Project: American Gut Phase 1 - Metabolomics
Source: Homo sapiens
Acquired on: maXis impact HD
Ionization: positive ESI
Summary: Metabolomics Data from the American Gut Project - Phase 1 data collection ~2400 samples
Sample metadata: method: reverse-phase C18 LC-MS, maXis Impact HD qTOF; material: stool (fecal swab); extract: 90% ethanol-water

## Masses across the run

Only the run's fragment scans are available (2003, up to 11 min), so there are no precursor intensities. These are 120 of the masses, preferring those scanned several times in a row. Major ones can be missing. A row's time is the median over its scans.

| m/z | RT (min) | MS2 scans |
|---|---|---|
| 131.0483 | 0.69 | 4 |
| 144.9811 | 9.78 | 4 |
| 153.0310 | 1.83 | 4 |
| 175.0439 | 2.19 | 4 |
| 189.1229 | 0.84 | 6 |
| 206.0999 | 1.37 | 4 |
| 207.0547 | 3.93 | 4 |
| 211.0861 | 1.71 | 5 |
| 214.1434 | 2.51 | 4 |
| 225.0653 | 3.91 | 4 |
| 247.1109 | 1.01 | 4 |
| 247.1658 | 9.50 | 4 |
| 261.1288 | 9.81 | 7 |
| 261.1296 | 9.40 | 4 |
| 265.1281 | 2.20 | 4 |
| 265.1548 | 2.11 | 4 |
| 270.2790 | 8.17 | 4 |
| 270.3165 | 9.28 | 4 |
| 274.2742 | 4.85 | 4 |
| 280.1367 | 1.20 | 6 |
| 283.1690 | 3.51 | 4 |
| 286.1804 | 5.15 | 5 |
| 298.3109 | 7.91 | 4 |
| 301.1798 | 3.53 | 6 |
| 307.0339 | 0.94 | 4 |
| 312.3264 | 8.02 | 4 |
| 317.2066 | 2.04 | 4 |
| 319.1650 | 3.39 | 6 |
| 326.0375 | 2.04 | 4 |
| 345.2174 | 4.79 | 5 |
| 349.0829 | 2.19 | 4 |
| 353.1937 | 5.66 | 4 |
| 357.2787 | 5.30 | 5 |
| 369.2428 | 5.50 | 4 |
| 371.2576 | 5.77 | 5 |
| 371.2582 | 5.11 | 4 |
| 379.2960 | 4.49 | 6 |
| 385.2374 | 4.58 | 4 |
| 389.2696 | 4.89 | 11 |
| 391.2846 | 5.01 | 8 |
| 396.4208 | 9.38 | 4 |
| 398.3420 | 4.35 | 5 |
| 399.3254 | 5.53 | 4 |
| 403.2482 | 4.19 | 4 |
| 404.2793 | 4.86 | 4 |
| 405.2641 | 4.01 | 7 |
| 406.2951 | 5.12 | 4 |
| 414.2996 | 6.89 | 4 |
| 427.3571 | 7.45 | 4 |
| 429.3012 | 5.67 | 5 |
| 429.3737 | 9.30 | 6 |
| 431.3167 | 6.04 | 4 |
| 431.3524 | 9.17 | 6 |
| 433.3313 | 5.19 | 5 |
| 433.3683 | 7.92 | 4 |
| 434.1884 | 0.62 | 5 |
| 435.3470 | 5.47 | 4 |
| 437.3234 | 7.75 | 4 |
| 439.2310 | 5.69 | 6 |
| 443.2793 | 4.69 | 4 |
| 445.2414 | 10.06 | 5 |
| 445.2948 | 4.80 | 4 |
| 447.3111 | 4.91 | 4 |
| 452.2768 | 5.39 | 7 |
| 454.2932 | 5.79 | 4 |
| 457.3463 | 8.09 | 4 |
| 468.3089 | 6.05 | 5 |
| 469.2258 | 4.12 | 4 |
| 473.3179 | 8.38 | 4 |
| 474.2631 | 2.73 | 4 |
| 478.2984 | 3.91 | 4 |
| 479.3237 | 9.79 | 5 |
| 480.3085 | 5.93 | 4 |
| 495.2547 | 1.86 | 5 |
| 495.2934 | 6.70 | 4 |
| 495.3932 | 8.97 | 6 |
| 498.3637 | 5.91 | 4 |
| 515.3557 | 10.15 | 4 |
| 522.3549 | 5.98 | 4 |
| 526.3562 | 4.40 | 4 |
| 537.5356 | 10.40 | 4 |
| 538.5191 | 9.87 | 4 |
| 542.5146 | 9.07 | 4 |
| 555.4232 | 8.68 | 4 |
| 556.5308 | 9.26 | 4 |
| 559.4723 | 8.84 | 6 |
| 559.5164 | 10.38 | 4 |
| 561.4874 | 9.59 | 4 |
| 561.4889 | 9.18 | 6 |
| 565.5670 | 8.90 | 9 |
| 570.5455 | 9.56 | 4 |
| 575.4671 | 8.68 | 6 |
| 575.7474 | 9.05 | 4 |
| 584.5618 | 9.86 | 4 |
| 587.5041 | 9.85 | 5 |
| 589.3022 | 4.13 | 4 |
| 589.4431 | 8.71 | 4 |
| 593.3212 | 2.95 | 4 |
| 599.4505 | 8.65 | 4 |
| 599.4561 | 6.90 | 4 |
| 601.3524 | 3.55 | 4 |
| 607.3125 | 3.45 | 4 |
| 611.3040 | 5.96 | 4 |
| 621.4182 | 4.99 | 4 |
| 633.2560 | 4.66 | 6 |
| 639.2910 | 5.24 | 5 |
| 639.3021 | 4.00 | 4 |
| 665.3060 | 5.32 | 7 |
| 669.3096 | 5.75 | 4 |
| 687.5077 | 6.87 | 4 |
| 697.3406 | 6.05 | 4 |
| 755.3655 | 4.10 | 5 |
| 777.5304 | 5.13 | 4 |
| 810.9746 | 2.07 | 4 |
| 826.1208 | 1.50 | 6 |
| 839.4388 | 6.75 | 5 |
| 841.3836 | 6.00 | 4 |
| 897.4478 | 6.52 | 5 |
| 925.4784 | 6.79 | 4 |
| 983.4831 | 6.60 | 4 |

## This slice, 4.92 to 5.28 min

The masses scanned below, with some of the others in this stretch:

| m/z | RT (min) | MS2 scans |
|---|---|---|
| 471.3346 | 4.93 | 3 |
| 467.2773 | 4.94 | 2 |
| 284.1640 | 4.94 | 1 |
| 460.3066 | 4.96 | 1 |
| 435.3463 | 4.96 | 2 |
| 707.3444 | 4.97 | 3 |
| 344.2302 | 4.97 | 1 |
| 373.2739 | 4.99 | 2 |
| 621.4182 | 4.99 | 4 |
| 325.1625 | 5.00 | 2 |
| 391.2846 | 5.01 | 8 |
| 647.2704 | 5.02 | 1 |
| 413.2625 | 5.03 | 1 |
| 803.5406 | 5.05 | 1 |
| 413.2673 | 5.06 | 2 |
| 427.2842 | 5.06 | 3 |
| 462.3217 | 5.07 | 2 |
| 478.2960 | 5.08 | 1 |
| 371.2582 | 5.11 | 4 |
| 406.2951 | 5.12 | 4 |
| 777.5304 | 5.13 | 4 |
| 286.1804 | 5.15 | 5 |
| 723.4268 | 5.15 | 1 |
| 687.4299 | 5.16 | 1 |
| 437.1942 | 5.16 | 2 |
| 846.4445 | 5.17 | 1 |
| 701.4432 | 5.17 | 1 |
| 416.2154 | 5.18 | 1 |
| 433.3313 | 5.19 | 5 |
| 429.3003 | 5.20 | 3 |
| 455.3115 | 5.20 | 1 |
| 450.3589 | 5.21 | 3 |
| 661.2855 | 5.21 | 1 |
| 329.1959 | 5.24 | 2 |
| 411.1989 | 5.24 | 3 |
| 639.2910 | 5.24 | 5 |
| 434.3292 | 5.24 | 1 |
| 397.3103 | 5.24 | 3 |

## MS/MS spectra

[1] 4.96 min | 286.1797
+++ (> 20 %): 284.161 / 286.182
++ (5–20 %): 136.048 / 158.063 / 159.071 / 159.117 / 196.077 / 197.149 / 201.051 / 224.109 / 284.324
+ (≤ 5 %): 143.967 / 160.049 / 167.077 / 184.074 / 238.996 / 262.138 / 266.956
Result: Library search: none. No formula scored well. Low-mass fragments fit 159.117 C12H15+.

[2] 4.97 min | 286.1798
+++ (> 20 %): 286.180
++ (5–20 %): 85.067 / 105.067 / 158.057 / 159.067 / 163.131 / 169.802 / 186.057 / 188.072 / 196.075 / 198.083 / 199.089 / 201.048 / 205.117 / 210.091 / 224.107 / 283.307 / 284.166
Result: Ion formula probably C18H24NO2+.

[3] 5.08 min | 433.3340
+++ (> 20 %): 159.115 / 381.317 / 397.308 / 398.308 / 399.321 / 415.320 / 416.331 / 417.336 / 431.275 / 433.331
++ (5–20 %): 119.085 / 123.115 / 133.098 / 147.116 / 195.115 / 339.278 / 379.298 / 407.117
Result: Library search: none. No formula scored well. Low-mass fragments fit 147.116 C11H15+, 119.085 C9H11+.

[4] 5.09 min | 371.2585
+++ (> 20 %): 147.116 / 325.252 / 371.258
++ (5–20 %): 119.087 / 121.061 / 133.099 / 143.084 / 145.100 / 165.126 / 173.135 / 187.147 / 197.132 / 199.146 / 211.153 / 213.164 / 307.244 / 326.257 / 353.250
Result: The ion is C24H35O3+. A better scan would help confirm this.
Annotated peaks:
m/z 143.084 C11H11+
m/z 145.100 C11H13+
m/z 147.116 C11H15+
m/z 165.126 C11H17O+
m/z 187.147 C14H19+
m/z 197.132 C15H17+
m/z 325.252 C23H33O+
m/z 371.258 precursor

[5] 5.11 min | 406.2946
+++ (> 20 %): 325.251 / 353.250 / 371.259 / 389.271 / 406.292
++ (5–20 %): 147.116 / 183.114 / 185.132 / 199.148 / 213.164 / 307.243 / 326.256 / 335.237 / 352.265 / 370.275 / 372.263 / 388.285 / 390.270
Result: The ion is C24H40NO4+. A better scan would help confirm this.

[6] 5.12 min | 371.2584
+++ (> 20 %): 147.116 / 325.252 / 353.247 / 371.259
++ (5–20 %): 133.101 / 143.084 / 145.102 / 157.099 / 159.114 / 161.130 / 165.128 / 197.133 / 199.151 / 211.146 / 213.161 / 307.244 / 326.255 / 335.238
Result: The ion is C24H35O3+. A better scan would help confirm this.
Annotated peaks:
m/z 133.101 C10H13+
m/z 147.116 C11H15+
m/z 211.146 C16H19+
m/z 325.252 C23H33O+
m/z 353.247 C24H33O2+
m/z 371.259 precursor

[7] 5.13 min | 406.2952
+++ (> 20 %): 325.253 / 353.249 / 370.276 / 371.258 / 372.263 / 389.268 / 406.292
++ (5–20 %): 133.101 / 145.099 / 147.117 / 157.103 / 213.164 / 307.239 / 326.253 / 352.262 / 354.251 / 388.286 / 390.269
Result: The ion is C24H40NO4+. A better scan would help confirm this.
Annotated peaks:
m/z 133.101 C10H13+
m/z 352.262 C24H34NO+
m/z 371.258 C24H35O3+
m/z 389.268 C24H37O4+
m/z 406.292 precursor
Structure candidates, most likely first:
0.23 3,12-Diketocholanic acid, CC(CCC(=O)O)C1CCC2C3CCC4CC(=O)CCC4(C)C3CC(=O)C12C as [M+NH4]+
0.13 C=C1C(=O)OCC1C1CCC2(O)C3CCC4CC(O)CCC4(C)C3CCC12C as [M+NH4]+
0.11 CC(CCC(=O)O)C1CCC2C3C(O)CC4CC(N)CCC4(C)C3CC(=O)C12C as [M+H]+
0.05 3,7-Diketocholanic acid, CC(CCC(=O)O)C1CCC2C3C(=O)CC4CC(=O)CCC4(C)C3CCC12C as [M+NH4]+
0.48 something else

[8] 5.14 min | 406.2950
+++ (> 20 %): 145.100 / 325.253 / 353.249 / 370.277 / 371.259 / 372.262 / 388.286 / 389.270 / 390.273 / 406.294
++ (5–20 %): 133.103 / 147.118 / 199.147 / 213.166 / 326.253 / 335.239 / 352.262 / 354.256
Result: The ion is C24H40NO4+. A better scan would help confirm this.

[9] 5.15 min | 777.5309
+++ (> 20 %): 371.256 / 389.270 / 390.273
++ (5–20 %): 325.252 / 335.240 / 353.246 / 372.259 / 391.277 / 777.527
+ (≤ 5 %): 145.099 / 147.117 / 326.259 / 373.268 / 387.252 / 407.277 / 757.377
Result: The ion is C48H73O8+.

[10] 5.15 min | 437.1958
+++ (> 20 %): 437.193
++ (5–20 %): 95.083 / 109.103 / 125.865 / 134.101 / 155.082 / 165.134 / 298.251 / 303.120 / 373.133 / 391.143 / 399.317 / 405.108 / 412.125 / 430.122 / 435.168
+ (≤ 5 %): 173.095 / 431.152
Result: Ion formula probably C24H30NaO6+. A better scan would help confirm this.

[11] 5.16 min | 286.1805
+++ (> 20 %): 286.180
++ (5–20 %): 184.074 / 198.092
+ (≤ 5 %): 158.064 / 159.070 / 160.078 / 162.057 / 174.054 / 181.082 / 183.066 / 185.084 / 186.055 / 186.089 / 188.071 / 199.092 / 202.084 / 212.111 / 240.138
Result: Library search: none. No formula scored well. Mass differences fit C2H6O to 240.138.

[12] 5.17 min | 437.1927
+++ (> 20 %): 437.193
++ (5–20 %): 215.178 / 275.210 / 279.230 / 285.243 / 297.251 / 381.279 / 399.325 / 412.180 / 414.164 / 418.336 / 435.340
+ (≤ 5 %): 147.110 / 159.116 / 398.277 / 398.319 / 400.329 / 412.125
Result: Ion formula probably C24H30NaO6+. A better scan would help confirm this.

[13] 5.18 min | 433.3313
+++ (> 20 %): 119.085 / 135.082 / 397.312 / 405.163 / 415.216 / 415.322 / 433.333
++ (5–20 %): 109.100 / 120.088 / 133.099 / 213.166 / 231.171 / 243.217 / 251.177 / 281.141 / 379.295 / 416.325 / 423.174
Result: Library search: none. No formula scored well. Low-mass fragments fit 119.085 C9H11+.

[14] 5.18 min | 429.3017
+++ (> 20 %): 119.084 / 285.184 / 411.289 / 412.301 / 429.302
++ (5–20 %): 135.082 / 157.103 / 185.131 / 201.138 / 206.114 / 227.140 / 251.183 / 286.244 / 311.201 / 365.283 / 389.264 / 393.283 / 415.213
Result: The ion is C27H41O4+. A better scan would help confirm this.
Annotated peaks:
m/z 119.084 C9H11+
m/z 185.131 C14H17+
m/z 285.184 C19H25O2+
m/z 365.283 C26H37O+
m/z 411.289 C27H39O3+
m/z 429.302 precursor

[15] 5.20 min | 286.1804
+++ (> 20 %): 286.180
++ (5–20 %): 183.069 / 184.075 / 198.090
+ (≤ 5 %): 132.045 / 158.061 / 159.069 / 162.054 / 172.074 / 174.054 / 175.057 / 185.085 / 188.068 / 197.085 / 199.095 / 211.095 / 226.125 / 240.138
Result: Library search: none. No formula scored well. Mass differences fit C2H6O to 240.138.

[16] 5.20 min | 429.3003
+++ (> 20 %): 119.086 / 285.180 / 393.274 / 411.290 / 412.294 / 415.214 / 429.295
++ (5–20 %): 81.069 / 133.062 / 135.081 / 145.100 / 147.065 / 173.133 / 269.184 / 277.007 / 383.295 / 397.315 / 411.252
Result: The ion is C27H41O4+.

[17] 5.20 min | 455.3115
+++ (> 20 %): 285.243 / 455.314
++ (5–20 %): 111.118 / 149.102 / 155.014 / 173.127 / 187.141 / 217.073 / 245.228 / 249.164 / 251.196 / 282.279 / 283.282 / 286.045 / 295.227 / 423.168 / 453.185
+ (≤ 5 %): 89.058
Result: Ion formula probably C27H44NaO4+. This ion alone may not settle the call.

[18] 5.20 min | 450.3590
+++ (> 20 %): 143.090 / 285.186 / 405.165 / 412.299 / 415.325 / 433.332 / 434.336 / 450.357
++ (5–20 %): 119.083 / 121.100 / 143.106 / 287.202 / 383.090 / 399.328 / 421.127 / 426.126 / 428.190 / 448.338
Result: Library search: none. No formula scored well. Mass differences fit NH3 to 433.332. Low-mass fragments fit 121.100 C9H13+.

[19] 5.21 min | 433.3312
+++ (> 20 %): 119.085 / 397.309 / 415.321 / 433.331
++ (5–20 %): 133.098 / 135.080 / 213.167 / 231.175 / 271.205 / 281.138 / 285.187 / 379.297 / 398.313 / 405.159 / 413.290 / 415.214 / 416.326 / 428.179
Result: The ion is C27H45O4+.
Annotated peaks:
m/z 119.085 C9H11+
m/z 135.080 C9H11O+
m/z 271.205 C19H27O+
m/z 379.297 C27H39O+
m/z 397.309 C27H41O2+
m/z 415.321 C27H43O3+
m/z 433.331 precursor

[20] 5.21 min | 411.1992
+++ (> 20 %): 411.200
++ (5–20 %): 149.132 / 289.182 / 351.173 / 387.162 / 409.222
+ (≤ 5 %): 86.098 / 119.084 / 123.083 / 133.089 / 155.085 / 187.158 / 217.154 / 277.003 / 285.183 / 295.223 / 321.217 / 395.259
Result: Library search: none. No formula scored well. Low-mass fragments fit 155.085 C12H11+, 149.132 C11H17+, 119.084 C9H11+.

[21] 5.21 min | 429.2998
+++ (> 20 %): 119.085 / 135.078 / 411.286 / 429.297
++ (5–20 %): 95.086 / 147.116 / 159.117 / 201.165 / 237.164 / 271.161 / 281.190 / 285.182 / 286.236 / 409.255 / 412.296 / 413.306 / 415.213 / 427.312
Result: The ion is C27H41O4+.
Annotated peaks:
m/z 95.086 C7H11+
m/z 119.085 C9H11+
m/z 147.116 C11H15+
m/z 237.164 C18H21+
m/z 281.190 C20H25O+
m/z 285.182 C19H25O2+
m/z 411.286 C27H39O3+
m/z 412.296 C27H40O3+•
m/z 429.297 precursor

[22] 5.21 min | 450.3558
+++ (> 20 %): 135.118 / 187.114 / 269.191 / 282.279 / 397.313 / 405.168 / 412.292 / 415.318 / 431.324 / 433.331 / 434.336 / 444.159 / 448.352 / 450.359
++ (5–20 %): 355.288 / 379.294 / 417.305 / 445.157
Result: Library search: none. No formula scored well. Mass differences fit H2O + NH3 to 415.318.

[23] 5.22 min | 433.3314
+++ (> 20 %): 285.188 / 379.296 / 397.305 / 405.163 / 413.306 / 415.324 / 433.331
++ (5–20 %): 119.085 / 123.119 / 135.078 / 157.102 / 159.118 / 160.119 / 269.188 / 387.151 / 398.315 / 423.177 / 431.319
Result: The ion is C27H45O4+.

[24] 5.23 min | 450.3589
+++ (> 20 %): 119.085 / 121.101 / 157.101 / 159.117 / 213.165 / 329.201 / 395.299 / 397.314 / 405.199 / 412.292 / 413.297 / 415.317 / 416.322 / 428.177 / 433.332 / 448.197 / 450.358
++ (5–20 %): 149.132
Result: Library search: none. No formula scored well. Mass differences fit NH3 to 433.332. Low-mass fragments fit 159.117 C12H15+, 157.101 C12H13+, 149.132 C11H17+, 121.101 C9H13+, 119.085 C9H11+.

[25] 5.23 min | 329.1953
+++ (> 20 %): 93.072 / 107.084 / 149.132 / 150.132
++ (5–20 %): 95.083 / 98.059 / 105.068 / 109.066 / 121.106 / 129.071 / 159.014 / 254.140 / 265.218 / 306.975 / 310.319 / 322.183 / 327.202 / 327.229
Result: Ion formula probably C17H29O6+.

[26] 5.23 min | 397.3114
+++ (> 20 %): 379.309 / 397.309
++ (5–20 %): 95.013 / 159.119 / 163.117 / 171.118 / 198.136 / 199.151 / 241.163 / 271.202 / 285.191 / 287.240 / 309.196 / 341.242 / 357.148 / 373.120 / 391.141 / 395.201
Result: Ion formula probably C27H41O2+. A better scan would help confirm this. Some main peaks are unassigned, so the spectrum may be mixed.

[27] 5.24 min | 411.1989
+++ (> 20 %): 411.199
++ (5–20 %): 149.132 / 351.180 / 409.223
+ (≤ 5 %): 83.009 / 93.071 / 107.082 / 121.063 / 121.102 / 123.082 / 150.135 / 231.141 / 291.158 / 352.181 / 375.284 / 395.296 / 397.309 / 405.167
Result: Ion formula probably C19H32NaO8+.
Annotated peaks:
m/z 83.009 C2H4NaO2+
m/z 121.063 C8H9O+
m/z 149.132 C11H17+
m/z 291.158 C17H23O4+
m/z 351.180 C19H27O6+
m/z 411.199 precursor

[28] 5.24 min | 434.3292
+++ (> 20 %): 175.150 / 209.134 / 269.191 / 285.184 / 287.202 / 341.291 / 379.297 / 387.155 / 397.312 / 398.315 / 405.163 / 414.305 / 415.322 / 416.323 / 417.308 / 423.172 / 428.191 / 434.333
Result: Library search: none. No formula scored well.

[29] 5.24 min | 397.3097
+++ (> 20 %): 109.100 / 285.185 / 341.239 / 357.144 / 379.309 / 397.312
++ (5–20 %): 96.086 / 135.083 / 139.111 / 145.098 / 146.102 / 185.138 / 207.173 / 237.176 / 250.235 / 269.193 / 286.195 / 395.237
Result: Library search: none. No formula scored well. Low-mass fragments fit 139.111 C9H15O+, 109.100 C8H13+.

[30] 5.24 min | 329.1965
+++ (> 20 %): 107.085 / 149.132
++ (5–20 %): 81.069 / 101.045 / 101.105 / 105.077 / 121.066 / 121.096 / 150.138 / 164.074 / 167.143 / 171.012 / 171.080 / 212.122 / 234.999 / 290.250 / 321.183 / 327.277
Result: The ion is C17H29O6+. A better scan would help confirm this.

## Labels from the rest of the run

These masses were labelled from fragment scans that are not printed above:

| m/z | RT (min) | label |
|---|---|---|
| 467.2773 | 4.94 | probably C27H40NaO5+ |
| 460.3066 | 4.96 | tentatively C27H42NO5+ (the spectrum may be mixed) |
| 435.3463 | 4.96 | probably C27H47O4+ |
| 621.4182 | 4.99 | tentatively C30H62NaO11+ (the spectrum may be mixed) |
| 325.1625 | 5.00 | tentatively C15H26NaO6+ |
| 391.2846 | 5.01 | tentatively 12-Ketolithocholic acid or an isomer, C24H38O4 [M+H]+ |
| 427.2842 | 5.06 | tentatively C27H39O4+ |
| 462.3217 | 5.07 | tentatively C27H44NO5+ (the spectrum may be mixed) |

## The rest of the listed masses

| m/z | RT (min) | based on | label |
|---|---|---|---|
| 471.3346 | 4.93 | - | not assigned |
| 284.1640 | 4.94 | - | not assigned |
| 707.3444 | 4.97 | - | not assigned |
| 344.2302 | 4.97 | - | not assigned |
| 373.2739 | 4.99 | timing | probably [M+H-H2O]+ of the molecule that gives 391.2846 (tentatively 12-Ketolithocholic acid or an isomer) |
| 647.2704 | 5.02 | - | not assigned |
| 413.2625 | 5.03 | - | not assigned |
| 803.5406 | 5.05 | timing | probably [2M+Na]+ of the molecule that gives 391.2846 (tentatively 12-Ketolithocholic acid or an isomer) |
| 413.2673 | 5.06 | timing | probably [M+Na]+ of the molecule that gives 391.2846 (tentatively 12-Ketolithocholic acid or an isomer) |
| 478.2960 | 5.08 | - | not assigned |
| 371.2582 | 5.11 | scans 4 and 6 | probably C24H35O3+ |
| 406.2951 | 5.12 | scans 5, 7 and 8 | probably C24H40NO4+ |
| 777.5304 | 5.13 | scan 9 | probably C48H73O8+ |
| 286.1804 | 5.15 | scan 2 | tentatively C18H24NO2+ |
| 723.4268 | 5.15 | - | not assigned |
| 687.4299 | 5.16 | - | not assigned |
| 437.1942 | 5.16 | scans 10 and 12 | tentatively C24H30NaO6+ |
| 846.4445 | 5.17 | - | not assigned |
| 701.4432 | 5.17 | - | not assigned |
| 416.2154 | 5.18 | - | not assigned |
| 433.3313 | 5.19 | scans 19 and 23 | C27H45O4+ |
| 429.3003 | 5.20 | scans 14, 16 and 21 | probably C27H41O4+ |
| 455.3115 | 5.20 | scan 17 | tentatively C27H44NaO4+ |
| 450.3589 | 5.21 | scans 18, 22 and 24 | not assigned |
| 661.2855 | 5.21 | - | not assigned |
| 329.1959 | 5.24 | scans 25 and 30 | tentatively C17H29O6+ |
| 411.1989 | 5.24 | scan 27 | tentatively C19H32NaO8+ |
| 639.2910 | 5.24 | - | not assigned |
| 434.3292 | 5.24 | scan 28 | not assigned |
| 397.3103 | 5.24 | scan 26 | tentatively C27H41O2+ (the spectrum may be mixed) |

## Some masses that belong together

- At 5.01 min, 4 masses probably come from one molecule, tentatively 12-Ketolithocholic acid or an isomer (C24H38O4): 391.2846 [M+H]+, 413.2673 [M+Na]+, 373.2739 [M+H-H2O]+ and 803.5406 [2M+Na]+.